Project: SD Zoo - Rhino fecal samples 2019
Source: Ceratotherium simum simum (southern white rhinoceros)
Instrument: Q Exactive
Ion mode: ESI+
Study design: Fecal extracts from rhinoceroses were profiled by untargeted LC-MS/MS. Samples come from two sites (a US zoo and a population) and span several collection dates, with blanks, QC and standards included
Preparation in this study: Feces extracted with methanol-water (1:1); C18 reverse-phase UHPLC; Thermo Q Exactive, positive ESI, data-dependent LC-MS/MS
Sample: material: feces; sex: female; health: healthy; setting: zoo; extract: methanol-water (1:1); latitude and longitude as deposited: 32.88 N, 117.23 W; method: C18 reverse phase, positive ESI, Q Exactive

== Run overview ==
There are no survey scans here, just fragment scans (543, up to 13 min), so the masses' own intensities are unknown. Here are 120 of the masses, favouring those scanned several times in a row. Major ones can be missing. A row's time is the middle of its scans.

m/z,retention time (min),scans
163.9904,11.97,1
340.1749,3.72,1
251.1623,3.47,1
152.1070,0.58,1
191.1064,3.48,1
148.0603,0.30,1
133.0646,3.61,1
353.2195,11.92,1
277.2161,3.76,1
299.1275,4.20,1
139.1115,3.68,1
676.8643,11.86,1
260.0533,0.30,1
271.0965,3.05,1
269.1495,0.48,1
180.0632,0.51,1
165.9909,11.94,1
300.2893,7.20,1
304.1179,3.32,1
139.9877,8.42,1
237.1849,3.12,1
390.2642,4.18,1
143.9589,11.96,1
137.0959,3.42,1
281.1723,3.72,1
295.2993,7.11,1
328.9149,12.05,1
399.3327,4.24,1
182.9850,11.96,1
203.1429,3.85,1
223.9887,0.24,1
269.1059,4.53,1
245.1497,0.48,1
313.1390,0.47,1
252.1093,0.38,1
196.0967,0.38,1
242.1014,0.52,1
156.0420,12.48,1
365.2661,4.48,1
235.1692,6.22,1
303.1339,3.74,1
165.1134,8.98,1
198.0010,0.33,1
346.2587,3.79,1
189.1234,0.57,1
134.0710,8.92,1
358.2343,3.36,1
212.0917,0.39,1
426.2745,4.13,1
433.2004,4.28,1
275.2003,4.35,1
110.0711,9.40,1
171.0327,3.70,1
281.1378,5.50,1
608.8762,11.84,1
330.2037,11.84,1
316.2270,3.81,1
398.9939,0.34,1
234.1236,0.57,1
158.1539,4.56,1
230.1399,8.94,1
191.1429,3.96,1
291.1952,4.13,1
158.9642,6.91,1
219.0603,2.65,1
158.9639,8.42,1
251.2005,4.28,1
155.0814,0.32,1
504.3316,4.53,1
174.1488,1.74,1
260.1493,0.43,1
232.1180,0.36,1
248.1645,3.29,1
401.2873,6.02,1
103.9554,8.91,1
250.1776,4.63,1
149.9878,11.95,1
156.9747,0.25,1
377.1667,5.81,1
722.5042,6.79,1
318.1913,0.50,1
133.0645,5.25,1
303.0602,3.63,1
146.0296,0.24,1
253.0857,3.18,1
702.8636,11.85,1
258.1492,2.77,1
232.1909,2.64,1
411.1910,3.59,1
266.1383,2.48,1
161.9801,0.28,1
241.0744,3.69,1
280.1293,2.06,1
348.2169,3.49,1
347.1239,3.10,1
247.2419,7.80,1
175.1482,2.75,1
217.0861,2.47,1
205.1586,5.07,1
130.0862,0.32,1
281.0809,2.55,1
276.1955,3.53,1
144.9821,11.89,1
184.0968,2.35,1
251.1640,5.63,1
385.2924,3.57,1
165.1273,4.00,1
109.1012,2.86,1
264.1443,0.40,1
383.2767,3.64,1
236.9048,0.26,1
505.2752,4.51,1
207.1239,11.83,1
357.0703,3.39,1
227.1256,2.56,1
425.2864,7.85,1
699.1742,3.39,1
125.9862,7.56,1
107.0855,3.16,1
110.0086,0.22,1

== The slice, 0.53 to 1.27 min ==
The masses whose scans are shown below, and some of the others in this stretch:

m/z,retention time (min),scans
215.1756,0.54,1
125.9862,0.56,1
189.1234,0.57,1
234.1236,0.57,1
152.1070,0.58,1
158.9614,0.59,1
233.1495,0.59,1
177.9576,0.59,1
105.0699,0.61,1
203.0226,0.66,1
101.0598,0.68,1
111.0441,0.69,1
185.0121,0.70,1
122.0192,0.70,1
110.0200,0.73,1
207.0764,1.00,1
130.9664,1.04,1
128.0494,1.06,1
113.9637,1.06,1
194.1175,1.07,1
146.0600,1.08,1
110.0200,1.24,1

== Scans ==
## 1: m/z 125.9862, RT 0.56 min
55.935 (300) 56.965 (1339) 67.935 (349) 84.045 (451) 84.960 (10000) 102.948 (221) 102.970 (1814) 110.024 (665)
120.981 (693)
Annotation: Reads as calcium adduct ion (CaC3H4NO2+).

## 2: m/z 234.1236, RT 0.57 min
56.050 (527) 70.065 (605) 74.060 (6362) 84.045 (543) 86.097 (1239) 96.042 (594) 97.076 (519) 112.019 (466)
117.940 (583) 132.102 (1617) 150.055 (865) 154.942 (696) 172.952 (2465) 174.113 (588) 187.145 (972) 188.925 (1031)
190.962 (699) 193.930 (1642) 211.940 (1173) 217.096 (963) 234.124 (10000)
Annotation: Best ion formula, uncertain: C12H16N3O2+. A better scan would help confirm this.

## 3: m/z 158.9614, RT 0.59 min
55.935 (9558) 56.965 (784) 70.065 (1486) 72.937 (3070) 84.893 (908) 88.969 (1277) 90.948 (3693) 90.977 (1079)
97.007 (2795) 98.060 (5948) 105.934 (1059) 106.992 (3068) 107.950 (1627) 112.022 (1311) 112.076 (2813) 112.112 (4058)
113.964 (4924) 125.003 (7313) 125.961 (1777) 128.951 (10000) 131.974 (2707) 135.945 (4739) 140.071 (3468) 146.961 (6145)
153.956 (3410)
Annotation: Likely salt cluster ion.

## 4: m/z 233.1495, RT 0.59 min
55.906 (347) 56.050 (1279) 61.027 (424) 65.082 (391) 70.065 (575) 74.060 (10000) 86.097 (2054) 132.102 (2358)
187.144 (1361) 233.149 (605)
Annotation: Ion C10H21N2O4+, likely [M+H]+ of C10H20N2O4; structure open. Class: Carboxylic acids and derivatives.
Annotated peaks: 56.050: C3H6N+; 70.065: C4H8N+; 74.060: C3H8NO+; 86.097: C5H12N+; 132.102: C6H14NO2+; 187.144: C9H19N2O2+; 233.149: C10H21N2O4+ precursor

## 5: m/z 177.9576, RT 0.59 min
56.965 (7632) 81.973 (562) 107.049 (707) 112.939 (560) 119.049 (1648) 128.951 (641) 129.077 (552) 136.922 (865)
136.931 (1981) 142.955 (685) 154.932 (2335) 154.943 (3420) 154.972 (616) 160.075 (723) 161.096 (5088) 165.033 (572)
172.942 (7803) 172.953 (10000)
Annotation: Likely inorganic or metal-containing ion.

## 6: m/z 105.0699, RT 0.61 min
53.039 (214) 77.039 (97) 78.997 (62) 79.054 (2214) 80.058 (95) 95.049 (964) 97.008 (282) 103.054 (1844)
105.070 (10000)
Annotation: Composition C8H9+; not identified further.

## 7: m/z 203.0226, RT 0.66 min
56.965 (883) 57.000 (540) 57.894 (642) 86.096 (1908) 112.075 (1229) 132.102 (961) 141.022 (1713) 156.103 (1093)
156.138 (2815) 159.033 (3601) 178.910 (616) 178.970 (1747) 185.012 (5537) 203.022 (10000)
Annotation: Reads as calcium adduct ion (CaC6H11O5+).

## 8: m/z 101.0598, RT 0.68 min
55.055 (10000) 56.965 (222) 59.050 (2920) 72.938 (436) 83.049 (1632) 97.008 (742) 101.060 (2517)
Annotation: [M+H]+ of C5H8O2; best candidate, uncertain: 5-valerolactone, O=C1CCCCO1. Class: Lactones.
Annotated peaks: 55.055: C4H7+; 59.050: C3H7O+; 83.049: C5H7O+; 101.060: C5H9O2+ precursor
Possible structures for C5H8O2 [M+H]+ (probability): 5-valerolactone, O=C1CCCCO1 (0.64); Gamma-Valerolactone, CC1CCC(=O)O1 (0.05); not listed (0.31)

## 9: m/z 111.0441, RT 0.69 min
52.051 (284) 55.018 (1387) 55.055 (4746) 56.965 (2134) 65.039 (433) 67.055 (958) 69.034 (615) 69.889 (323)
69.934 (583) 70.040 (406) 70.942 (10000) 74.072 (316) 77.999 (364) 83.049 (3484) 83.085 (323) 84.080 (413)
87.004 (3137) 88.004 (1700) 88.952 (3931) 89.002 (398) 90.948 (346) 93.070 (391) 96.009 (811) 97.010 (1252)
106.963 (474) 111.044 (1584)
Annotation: Composition C6H7O2+; not identified further. Some main peaks are unassigned, so the spectrum may be mixed.

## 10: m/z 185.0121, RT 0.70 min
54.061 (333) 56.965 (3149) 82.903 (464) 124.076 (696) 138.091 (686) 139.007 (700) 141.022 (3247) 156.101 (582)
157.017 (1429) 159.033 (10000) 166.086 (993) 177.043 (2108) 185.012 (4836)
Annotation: Reads as calcium adduct ion (CaC6H9O4+).

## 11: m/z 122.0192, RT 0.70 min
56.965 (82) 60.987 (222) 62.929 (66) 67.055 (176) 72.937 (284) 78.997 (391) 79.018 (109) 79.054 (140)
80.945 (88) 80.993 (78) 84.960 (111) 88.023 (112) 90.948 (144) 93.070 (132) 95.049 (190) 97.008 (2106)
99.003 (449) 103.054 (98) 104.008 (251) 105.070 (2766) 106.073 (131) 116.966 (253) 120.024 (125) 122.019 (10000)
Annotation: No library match. Formula: undetermined.

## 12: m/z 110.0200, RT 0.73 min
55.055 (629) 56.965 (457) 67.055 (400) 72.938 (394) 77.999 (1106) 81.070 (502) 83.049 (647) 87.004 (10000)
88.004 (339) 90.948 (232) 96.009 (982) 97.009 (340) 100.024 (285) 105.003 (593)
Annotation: Likely inorganic or metal-containing ion. A better scan would help confirm this.

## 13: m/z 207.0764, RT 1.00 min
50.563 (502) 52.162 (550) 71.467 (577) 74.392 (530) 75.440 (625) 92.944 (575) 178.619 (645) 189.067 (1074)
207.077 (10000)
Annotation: Composition C10H11N2O3+; not identified further. A better scan would help confirm this.

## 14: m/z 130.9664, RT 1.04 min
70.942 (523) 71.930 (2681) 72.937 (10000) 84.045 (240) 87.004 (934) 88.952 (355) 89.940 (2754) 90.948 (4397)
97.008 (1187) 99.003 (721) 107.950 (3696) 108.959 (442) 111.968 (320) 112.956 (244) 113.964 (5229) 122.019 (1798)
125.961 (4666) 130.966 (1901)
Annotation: Likely inorganic or metal-containing ion.

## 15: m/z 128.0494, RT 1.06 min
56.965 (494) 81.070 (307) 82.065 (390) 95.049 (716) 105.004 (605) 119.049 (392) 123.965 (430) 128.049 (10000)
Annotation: Best ion formula, uncertain: C9H6N+. This ion alone may not settle the call.

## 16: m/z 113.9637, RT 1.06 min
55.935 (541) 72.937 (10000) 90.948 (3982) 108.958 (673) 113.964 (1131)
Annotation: Likely inorganic or metal-containing ion.

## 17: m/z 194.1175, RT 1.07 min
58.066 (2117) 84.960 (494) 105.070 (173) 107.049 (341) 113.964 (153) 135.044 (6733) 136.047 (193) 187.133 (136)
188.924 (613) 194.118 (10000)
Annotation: [M]+ of C11H16NO2; best candidate, uncertain: (4-carboxyphenyl)methyl-trimethylazanium, C[N+](C)(C)Cc1ccc(C(=O)O)cc1.
Annotated peaks: 58.066: C3H8N+; 107.049: C7H7O+; 135.044: C8H7O2+; 194.118: C11H16NO2+ precursor
Possible structures for C11H16NO2 [M]+ (probability): (4-carboxyphenyl)methyl-trimethylazanium, C[N+](C)(C)Cc1ccc(C(=O)O)cc1 (0.57); (3-carboxyphenyl)methyl-trimethylazanium, C[N+](C)(C)Cc1cccc(C(=O)O)c1 (0.06); not listed (0.37)

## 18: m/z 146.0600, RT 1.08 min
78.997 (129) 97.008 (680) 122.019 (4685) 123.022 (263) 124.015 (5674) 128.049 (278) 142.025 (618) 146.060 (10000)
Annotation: Composition C9H8NO+; not identified further. Some main peaks are unassigned, so the spectrum may be mixed.

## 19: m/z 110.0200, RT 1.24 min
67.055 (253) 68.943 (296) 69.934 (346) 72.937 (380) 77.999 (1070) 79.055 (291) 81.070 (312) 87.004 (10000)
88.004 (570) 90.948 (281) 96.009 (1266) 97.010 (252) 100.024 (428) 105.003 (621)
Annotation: Likely inorganic or metal-containing ion. A better scan would help confirm this.

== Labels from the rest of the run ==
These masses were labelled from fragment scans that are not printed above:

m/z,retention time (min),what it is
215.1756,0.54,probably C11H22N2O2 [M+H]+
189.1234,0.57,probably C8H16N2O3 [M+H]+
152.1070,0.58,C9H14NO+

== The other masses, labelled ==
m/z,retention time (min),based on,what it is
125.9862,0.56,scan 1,probably a calcium adduct ion
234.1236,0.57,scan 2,tentatively C12H16N3O2+
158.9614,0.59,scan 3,probably a salt cluster ion
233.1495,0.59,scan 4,probably C10H20N2O4 [M+H]+
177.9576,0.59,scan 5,probably an inorganic or metal-containing ion
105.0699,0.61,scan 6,probably C8H9+
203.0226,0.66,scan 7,probably a calcium adduct ion
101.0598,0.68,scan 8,"tentatively 5-valerolactone, C5H8O2 [M+H]+"
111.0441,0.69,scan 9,probably C6H7O2+ (the spectrum may be mixed)
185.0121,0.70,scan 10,probably a calcium adduct ion
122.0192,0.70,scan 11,not assigned
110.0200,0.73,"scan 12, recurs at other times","probably an inorganic or metal-containing ion (perhaps background, or a peak's tail)"
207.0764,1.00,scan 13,probably C10H11N2O3+
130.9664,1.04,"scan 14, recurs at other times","probably an inorganic or metal-containing ion (perhaps background, or a peak's tail)"
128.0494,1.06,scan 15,tentatively C9H6N+
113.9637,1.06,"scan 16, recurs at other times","probably an inorganic or metal-containing ion (perhaps background, or a peak's tail)"
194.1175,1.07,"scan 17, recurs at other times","tentatively (4-carboxyphenyl)methyl-trimethylazanium, C11H16NO2 [M]+, usually a lab contaminant (perhaps background, or a peak's tail)"
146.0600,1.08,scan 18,probably C9H8NO+ (the spectrum may be mixed)
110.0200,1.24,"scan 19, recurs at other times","probably an inorganic or metal-containing ion (perhaps background, or a peak's tail)"